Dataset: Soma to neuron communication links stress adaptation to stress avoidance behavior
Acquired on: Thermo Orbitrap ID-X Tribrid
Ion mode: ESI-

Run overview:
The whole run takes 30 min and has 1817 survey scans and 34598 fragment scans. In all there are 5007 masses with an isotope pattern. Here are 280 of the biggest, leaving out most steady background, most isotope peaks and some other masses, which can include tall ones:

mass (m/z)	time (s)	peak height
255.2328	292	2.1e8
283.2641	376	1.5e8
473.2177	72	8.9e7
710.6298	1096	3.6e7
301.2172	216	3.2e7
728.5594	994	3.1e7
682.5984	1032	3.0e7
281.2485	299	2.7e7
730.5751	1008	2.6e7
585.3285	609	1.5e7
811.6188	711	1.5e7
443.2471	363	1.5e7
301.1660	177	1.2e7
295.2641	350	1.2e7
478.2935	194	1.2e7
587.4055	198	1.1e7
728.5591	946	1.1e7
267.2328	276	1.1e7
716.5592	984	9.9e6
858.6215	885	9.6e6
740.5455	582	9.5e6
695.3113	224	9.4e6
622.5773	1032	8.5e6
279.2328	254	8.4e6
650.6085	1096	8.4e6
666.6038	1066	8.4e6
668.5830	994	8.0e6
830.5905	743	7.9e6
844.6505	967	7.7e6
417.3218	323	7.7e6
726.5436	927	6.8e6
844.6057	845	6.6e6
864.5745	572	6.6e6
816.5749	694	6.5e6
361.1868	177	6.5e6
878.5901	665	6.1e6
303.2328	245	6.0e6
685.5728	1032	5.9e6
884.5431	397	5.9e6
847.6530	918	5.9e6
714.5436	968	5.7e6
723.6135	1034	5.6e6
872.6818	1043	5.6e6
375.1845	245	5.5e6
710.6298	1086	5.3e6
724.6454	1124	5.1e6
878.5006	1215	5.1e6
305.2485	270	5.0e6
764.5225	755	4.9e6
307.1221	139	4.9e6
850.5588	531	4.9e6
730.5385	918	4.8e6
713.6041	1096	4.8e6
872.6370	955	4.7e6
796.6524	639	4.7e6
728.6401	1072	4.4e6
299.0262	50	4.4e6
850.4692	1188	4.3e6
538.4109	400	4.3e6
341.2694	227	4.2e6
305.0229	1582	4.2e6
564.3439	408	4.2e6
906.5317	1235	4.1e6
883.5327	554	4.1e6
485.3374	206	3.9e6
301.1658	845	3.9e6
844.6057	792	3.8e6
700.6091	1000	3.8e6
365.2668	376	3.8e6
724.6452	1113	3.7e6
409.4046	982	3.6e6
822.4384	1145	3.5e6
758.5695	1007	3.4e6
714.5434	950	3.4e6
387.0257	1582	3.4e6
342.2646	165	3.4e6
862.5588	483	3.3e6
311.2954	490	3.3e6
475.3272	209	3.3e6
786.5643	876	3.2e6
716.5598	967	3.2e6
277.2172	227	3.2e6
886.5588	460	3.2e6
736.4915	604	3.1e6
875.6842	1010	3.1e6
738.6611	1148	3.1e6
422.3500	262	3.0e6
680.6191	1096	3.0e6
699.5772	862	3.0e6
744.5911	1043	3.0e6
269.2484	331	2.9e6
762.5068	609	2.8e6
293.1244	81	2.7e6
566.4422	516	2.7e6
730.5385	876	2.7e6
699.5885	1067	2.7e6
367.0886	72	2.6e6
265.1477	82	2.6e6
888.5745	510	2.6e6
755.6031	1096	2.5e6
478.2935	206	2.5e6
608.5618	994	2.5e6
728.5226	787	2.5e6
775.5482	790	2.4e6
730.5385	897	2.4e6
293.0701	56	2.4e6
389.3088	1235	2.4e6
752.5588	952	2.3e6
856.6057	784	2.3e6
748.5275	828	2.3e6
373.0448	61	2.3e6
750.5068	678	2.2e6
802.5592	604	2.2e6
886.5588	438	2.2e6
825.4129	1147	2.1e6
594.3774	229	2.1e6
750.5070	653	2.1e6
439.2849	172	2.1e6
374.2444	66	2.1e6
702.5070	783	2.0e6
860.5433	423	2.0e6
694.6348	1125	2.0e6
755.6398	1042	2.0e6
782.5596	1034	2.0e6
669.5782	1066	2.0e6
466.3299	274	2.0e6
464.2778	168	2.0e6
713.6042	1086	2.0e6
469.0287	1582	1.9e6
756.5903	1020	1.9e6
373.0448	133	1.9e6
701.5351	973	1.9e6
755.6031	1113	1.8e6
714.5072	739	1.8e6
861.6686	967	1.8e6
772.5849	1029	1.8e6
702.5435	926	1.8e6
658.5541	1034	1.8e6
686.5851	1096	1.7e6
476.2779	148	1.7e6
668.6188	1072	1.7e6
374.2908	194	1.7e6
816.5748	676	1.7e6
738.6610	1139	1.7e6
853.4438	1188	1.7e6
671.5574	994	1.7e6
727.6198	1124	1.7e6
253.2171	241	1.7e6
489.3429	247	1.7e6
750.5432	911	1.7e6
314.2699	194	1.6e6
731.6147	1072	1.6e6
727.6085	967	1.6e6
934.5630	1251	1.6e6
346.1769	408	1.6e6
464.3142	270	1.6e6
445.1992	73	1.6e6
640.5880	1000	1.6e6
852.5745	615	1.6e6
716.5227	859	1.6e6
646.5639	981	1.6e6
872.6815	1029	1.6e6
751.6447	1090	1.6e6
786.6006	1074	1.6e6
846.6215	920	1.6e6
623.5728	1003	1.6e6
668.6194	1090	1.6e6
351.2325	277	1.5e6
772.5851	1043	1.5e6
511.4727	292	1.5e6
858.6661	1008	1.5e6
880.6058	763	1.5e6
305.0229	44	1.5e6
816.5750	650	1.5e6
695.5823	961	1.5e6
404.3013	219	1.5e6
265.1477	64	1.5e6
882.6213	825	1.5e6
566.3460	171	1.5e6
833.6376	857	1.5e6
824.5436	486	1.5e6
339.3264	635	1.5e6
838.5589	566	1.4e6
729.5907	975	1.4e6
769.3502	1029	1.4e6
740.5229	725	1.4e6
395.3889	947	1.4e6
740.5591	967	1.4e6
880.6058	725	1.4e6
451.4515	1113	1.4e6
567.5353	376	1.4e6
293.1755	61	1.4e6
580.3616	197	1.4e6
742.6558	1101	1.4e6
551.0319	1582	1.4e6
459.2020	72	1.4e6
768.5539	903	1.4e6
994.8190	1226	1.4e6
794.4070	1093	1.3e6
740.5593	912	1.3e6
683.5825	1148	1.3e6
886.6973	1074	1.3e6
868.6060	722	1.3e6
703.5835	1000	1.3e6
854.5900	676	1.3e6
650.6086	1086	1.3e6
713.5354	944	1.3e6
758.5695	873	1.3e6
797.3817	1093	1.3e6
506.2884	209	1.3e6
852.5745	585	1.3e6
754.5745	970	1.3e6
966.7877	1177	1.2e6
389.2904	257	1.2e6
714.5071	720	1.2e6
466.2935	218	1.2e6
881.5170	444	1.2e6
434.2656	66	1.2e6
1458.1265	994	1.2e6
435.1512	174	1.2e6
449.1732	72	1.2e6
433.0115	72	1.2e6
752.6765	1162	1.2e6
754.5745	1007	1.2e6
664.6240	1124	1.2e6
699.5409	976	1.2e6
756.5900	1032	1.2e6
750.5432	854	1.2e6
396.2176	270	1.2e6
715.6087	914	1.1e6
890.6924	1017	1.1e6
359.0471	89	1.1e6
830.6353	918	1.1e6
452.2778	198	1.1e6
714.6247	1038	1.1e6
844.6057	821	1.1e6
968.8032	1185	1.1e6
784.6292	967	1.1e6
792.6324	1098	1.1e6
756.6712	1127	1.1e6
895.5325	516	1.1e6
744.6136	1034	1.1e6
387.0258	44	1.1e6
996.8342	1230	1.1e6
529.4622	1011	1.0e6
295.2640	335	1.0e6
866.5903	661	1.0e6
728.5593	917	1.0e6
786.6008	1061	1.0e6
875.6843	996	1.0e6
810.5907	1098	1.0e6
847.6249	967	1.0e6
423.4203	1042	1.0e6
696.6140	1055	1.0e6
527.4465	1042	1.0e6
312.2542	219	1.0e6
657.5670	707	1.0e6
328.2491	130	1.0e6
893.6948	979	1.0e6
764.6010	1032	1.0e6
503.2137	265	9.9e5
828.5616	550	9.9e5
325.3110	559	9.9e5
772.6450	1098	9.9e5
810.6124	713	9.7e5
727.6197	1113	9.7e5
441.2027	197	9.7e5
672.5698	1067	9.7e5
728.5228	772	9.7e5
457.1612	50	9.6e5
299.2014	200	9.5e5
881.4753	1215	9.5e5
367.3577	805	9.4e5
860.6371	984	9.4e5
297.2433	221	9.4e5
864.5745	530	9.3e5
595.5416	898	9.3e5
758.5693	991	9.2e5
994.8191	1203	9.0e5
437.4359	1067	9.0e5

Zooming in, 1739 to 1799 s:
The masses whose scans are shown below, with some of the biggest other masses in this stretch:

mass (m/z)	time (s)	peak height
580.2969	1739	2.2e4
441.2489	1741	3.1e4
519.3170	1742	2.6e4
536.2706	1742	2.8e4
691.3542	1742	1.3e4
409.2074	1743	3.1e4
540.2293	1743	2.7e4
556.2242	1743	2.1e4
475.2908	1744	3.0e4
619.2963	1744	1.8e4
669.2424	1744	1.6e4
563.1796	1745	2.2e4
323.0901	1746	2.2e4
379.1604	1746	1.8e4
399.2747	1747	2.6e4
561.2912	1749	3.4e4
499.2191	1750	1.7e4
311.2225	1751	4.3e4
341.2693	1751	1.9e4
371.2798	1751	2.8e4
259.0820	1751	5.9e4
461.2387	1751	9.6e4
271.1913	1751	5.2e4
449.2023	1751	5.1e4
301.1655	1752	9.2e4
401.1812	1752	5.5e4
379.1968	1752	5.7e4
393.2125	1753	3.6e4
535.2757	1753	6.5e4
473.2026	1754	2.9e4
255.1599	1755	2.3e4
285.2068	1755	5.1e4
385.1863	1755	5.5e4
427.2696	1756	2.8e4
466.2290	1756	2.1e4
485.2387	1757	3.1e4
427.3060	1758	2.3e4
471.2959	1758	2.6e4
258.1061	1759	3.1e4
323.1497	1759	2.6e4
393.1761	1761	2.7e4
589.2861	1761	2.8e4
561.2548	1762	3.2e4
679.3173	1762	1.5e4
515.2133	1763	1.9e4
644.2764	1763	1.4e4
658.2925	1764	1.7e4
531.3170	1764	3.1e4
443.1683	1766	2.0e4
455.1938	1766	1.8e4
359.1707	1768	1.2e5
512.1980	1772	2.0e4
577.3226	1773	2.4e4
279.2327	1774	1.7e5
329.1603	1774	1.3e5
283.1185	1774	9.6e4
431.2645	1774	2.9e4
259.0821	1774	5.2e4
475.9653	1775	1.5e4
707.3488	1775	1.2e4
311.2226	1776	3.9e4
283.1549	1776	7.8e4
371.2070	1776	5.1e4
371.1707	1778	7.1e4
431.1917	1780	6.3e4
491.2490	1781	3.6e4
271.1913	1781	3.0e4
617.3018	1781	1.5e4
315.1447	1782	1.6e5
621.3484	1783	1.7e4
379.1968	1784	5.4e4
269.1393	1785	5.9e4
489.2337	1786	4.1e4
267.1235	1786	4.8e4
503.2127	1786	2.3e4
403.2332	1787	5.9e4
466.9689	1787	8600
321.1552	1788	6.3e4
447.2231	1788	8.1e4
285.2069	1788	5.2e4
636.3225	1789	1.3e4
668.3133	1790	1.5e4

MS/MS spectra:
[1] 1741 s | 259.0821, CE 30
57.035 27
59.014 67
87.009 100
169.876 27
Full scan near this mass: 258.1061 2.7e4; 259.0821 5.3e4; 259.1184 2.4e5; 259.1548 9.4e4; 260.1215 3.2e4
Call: C11H15O7-; most likely C11H16O7 as [M-H]-. No structure assigned. Confidence 0.74. The spectrum may be mixed.
Ranked candidates for C11H16O7 [M-H]-:
CC(=O)C1(O)OC(C)C(O)(C(C)=O)C1(O)C(C)=O (0.26)
CC(=O)OC1C(C)OC(O)(C(C)=O)C1(O)C(C)=O (0.15)
CC(C)=CCOC(=O)CC(O)(CC(=O)O)C(=O)O (0.11)
none of these (0.48)
Annotated peaks:
57.035 C3H5O-
59.014 C2H3O2-
87.009 C3H3O3-

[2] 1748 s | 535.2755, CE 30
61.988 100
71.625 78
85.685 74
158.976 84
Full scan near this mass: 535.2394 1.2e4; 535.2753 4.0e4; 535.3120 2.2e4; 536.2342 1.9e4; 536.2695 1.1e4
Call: Ion formula probably C25H43O12-. Another ion of the same compound would help confirm this. Some main peaks are unassigned, so the spectrum may be mixed. The spectrum may be mixed.

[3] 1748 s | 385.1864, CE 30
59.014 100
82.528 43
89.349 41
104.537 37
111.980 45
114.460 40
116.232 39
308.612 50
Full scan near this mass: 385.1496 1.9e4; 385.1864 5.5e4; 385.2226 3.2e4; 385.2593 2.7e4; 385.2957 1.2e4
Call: Composition C19H29O8-; not identified further. This scan alone may not settle the call. Some main peaks are unassigned, so the spectrum may be mixed. The spectrum may be mixed.

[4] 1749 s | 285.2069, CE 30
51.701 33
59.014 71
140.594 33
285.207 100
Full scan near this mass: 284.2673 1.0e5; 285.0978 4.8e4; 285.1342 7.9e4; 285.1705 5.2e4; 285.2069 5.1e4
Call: Composition C16H29O4-; not identified further. This scan alone may not settle the call. Confidence 0.93. The spectrum may be mixed.
Annotated peaks:
59.014 C2H3O2-
285.207 C16H29O4- precursor

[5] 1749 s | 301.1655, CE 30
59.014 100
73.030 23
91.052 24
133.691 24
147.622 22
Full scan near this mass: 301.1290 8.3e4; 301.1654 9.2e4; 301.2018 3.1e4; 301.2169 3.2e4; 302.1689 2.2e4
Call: Composition C15H25O6-; not identified further. Confidence 0.94. The spectrum may be mixed.
Annotated peaks:
59.014 C2H3O2-
73.030 C3H5O2-

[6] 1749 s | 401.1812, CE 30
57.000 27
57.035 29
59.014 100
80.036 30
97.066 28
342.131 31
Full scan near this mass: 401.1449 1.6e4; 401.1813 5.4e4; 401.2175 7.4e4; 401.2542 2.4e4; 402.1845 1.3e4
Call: Ion formula probably C19H29O9-. Confidence 0.69. The spectrum may be mixed.
Annotated peaks:
57.035 C3H5O-
59.014 C2H3O2-
97.066 C6H9O-

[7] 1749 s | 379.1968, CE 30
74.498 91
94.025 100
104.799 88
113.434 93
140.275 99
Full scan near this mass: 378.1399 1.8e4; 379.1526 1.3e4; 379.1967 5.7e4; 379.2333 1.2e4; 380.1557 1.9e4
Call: Ion formula probably C17H31O9-. This scan alone may not settle the call. Some main peaks are unassigned, so the spectrum may be mixed. The spectrum may be mixed.

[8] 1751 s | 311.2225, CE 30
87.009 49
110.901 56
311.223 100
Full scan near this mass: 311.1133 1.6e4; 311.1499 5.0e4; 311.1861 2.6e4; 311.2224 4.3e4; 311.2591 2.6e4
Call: Ion formula probably C18H31O4-. This scan alone may not settle the call. The spectrum may be mixed.

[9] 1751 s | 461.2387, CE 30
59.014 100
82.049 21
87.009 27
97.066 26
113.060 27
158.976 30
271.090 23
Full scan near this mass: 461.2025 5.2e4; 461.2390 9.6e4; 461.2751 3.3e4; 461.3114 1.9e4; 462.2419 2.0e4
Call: Ion formula probably C22H37O10-. Confidence 0.68. The spectrum may be mixed.
Annotated peaks:
59.014 C2H3O2-
87.009 C3H3O3-
97.066 C6H9O-
113.060 C6H9O2-

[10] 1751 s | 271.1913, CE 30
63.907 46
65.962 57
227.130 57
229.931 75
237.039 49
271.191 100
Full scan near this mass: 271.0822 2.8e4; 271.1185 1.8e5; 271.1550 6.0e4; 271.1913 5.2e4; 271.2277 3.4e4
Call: Composition C15H27O4-; not identified further. This scan alone may not settle the call. The spectrum may be mixed.

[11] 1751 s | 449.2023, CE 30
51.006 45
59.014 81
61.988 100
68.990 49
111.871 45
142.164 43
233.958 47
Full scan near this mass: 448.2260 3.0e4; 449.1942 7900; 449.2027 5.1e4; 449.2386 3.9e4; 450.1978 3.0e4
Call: Ion formula probably C20H33O11-. Another ion of the same compound would help confirm this. Some main peaks are unassigned, so the spectrum may be mixed. The spectrum may be mixed.

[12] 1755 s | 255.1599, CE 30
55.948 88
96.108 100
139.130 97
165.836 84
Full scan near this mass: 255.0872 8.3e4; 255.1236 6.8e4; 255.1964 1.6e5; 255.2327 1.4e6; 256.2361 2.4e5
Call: Ion formula probably C14H23O4-. Another ion of the same compound would help confirm this. The spectrum may be mixed.

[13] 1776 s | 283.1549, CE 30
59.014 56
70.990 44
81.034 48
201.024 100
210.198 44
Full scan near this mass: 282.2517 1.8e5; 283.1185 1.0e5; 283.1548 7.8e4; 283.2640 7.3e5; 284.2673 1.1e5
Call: Ion formula probably C15H23O5-. The spectrum may be mixed.

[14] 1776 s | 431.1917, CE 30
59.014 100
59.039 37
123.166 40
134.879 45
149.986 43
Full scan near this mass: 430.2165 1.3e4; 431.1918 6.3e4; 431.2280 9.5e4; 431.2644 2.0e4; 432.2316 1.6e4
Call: Ion formula probably C20H31O10-. This scan alone may not settle the call. Some main peaks are unassigned, so the spectrum may be mixed. The spectrum may be mixed.

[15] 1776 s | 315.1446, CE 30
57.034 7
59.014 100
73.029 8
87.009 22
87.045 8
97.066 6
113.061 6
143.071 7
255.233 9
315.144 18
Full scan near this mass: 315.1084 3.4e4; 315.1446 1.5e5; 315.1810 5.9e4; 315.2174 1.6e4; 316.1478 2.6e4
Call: Ion formula probably C15H23O7-. Confidence 0.69.
Annotated peaks:
57.034 C3H5O-
59.014 C2H3O2-
73.029 C3H5O2-
87.009 C3H3O3-
87.045 C4H7O2-
97.066 C6H9O-
113.061 C6H9O2-
143.071 C7H11O3-
315.144 C15H23O7- precursor

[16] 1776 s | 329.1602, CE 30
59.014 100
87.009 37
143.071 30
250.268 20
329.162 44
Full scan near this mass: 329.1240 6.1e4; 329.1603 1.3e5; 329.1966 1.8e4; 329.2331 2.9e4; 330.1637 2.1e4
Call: Ion formula probably C16H25O7-. This scan alone may not settle the call. Confidence 0.88.
Annotated peaks:
59.014 C2H3O2-
87.009 C3H3O3-
143.071 C7H11O3-
329.162 C16H25O7- precursor

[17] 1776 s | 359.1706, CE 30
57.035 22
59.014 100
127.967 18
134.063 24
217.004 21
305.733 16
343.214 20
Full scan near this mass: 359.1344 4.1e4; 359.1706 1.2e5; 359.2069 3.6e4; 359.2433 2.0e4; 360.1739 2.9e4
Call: Ion formula probably C17H27O8-. Confidence 0.65.
Annotated peaks:
57.035 C3H5O-
59.014 C2H3O2-

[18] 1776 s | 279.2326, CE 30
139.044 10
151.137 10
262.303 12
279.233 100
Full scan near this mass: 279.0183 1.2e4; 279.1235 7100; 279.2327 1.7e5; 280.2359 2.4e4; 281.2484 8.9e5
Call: Composition C18H31O2-; not identified further. This scan alone may not settle the call.

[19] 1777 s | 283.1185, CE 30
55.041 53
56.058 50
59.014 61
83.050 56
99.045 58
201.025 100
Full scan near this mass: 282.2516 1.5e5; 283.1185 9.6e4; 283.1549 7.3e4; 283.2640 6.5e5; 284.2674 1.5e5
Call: Composition C14H19O6-; not identified further. This scan alone may not settle the call. The spectrum may be mixed.

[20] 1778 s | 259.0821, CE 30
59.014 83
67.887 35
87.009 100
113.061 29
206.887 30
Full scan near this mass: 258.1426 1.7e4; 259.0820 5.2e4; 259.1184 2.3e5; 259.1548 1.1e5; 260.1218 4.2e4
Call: Ion formula probably C11H15O7-. Confidence 0.89. The spectrum may be mixed.
Ranked candidates for C11H16O7 [M-H]-:
CC(=O)OC1C(C)OC(O)(C(C)=O)C1(O)C(C)=O (0.09)
CC(=O)C1(O)OC(C)C(O)(C(C)=O)C1(O)C(C)=O (0.08)
CC(=O)OCC12COCC1C(OC(C)=O)C(O)O2 (0.04)
none of these (0.79)
Annotated peaks:
59.014 C2H3O2-
87.009 C3H3O3-
113.061 C6H9O2-

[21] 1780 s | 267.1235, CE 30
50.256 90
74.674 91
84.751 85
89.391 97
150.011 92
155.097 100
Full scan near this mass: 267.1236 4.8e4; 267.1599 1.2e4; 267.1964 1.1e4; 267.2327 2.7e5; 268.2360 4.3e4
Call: Ion formula probably C14H19O5-. Another ion of the same compound would help confirm this. The spectrum may be mixed.

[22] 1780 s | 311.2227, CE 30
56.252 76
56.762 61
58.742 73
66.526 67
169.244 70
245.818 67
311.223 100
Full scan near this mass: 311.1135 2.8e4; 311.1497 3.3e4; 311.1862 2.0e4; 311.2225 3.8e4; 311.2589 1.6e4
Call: Ion formula probably C18H31O4-. Another ion of the same compound would help confirm this. Some main peaks are unassigned, so the spectrum may be mixed. The spectrum may be mixed.

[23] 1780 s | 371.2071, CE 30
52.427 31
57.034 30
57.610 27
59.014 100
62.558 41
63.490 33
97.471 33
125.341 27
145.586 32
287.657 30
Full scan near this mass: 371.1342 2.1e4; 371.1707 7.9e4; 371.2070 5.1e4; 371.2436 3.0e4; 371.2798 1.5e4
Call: Composition C19H31O7-; not identified further. This scan alone may not settle the call. Some main peaks are unassigned, so the spectrum may be mixed. The spectrum may be mixed.

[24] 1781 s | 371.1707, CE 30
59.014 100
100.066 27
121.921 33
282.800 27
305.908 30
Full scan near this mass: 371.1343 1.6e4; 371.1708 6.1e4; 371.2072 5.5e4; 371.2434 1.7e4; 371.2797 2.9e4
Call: Ion formula probably C18H27O8-. Some main peaks are unassigned, so the spectrum may be mixed. The spectrum may be mixed.

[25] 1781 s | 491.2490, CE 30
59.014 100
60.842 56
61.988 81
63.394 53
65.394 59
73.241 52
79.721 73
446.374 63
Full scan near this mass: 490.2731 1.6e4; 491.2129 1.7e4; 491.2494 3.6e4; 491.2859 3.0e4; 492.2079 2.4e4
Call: Ion formula probably C23H39O11-. This scan alone may not settle the call. Some main peaks are unassigned, so the spectrum may be mixed. The spectrum may be mixed.

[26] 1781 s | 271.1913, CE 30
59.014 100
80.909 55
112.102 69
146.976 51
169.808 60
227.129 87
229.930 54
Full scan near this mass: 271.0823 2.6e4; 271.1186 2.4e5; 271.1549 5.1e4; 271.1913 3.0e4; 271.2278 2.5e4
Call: Ion formula probably C15H27O4-. The spectrum may be mixed.

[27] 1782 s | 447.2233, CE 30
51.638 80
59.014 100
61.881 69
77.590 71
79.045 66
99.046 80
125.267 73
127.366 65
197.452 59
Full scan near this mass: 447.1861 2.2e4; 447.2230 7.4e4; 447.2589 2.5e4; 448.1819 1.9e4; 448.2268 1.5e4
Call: Ion formula probably C21H35O10-. Some main peaks are unassigned, so the spectrum may be mixed.

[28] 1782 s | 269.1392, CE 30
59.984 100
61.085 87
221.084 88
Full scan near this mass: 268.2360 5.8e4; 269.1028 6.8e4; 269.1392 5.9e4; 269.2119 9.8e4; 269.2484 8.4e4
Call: Ion formula probably C14H21O5-. This scan alone may not settle the call. The spectrum may be mixed.

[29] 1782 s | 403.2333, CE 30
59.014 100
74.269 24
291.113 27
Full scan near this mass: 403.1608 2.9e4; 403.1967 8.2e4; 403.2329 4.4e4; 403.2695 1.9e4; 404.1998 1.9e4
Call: Composition C20H35O8-; not identified further. This scan alone may not settle the call. Confidence 0.96. The spectrum may be mixed.
Annotated peaks:
59.014 C2H3O2-

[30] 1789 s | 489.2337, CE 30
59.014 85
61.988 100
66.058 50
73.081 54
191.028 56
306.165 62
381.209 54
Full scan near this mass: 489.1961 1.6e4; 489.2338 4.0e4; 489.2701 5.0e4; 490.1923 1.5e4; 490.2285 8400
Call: Ion formula probably C23H37O11-. Another ion of the same compound would help confirm this. Some main peaks are unassigned, so the spectrum may be mixed. The spectrum may be mixed.

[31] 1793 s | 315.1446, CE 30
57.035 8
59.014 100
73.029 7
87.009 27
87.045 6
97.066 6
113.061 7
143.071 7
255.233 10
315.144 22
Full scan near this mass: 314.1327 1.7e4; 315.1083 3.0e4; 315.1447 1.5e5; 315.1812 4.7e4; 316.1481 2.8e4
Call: Ion formula probably C15H23O7-. Confidence 0.69.
Annotated peaks:
57.035 C3H5O-
59.014 C2H3O2-
73.029 C3H5O2-
87.009 C3H3O3-
87.045 C4H7O2-
97.066 C6H9O-
113.061 C6H9O2-
143.071 C7H11O3-
315.144 C15H23O7- precursor

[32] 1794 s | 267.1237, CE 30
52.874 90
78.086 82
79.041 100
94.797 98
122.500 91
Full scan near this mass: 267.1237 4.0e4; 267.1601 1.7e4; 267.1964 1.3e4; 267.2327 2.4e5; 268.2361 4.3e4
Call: Ion formula probably C14H19O5-. Another ion of the same compound would help confirm this. The spectrum may be mixed.

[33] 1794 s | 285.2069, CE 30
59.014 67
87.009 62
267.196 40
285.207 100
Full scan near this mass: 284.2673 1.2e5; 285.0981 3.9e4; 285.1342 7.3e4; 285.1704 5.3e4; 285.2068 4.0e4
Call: Composition C16H29O4-; not identified further. Confidence 1.00.
Annotated peaks:
59.014 C2H3O2-
87.009 C3H3O3-
267.196 C16H27O3- (H2O lost)
285.207 C16H29O4- precursor

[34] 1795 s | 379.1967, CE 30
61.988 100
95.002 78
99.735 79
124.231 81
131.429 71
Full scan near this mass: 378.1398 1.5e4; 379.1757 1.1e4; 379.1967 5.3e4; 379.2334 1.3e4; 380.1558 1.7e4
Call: Ion formula probably C17H31O9-. Another ion of the same compound would help confirm this. Some main peaks are unassigned, so the spectrum may be mixed. The spectrum may be mixed.

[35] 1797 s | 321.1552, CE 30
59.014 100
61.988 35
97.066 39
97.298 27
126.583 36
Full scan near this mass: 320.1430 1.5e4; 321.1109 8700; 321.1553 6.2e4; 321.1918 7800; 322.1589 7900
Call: Ion formula probably C14H25O8-. This scan alone may not settle the call. Confidence 0.88.
Annotated peaks:
59.014 C2H3O2-
97.066 C6H9O-

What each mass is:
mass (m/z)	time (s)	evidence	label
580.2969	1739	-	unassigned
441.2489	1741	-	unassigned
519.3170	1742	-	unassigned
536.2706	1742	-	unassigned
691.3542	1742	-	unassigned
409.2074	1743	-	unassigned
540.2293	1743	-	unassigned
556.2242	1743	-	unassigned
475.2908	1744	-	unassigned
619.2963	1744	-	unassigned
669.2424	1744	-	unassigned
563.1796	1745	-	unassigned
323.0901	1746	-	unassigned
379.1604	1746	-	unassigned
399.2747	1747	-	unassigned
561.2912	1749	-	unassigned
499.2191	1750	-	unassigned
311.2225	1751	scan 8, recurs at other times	tentatively C18H31O4- (the spectrum may be mixed) (perhaps background, or a peak's tail)
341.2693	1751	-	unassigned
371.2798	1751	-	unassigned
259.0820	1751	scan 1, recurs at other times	probably C11H16O7 [M-H]- (the spectrum may be mixed) (perhaps background, or a peak's tail)
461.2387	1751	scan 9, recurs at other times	tentatively C22H37O10- (the spectrum may be mixed) (perhaps background, or a peak's tail)
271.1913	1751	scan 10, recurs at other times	probably C15H27O4- (the spectrum may be mixed) (perhaps background, or a peak's tail)
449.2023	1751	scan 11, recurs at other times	tentatively C20H33O11- (the spectrum may be mixed) (perhaps background, or a peak's tail)
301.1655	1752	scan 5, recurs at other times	C15H25O6- (the spectrum may be mixed) (perhaps background, or a peak's tail)
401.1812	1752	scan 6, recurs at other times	tentatively C19H29O9- (the spectrum may be mixed) (perhaps background, or a peak's tail)
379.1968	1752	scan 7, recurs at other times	tentatively C17H31O9- (the spectrum may be mixed) (perhaps background, or a peak's tail)
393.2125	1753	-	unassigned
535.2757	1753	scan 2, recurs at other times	tentatively C25H43O12- (the spectrum may be mixed) (perhaps background, or a peak's tail)
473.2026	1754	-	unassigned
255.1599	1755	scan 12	tentatively C14H23O4- (the spectrum may be mixed)
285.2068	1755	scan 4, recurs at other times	probably C16H29O4- (the spectrum may be mixed) (perhaps background, or a peak's tail)
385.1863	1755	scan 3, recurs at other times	probably C19H29O8- (the spectrum may be mixed) (perhaps background, or a peak's tail)
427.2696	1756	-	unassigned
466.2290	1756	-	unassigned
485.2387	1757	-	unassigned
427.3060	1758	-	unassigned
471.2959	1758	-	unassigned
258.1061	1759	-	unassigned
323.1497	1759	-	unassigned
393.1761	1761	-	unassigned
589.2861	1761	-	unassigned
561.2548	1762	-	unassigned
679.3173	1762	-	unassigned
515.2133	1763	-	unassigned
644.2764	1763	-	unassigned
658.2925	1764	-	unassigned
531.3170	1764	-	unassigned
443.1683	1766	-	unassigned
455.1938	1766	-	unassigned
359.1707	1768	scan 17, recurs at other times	tentatively C17H27O8- (perhaps background, or a peak's tail)
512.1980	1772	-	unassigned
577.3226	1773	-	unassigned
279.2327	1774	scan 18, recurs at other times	probably C18H31O2- (perhaps background, or a peak's tail)
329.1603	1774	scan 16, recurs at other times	tentatively C16H25O7- (perhaps background, or a peak's tail)
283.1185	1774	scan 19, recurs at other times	probably C14H19O6- (the spectrum may be mixed) (perhaps background, or a peak's tail)
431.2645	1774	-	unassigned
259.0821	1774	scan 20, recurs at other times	tentatively C11H15O7- (the spectrum may be mixed) (perhaps background, or a peak's tail)
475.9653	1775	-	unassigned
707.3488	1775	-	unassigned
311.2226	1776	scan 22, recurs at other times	tentatively C18H31O4- (the spectrum may be mixed) (perhaps background, or a peak's tail)
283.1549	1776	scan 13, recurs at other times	tentatively C15H23O5- (the spectrum may be mixed) (perhaps background, or a peak's tail)
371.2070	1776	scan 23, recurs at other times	probably C19H31O7- (the spectrum may be mixed) (perhaps background, or a peak's tail)
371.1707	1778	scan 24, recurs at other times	tentatively C18H27O8- (the spectrum may be mixed) (perhaps background, or a peak's tail)
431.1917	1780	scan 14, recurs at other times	tentatively C20H31O10- (the spectrum may be mixed) (perhaps background, or a peak's tail)
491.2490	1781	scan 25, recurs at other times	tentatively C23H39O11- (the spectrum may be mixed) (perhaps background, or a peak's tail)
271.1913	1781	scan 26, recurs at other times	tentatively C15H27O4- (the spectrum may be mixed) (perhaps background, or a peak's tail)
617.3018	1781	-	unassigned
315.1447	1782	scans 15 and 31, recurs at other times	tentatively C15H23O7- (perhaps background, or a peak's tail)
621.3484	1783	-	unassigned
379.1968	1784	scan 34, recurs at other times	tentatively C17H31O9- (the spectrum may be mixed) (perhaps background, or a peak's tail)
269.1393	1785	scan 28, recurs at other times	tentatively C14H21O5- (the spectrum may be mixed) (perhaps background, or a peak's tail)
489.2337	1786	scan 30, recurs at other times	tentatively C23H37O11- (the spectrum may be mixed) (perhaps background, or a peak's tail)
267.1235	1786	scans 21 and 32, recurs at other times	tentatively C14H19O5- (the spectrum may be mixed) (perhaps background, or a peak's tail)
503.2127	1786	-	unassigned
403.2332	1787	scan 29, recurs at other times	probably C20H35O8- (the spectrum may be mixed) (perhaps background, or a peak's tail)
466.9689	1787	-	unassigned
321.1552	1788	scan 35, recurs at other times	tentatively C14H25O8- (perhaps background, or a peak's tail)
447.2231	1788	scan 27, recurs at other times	tentatively C21H35O10- (the spectrum may be mixed) (perhaps background, or a peak's tail)
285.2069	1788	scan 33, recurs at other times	C16H29O4- (perhaps background, or a peak's tail)
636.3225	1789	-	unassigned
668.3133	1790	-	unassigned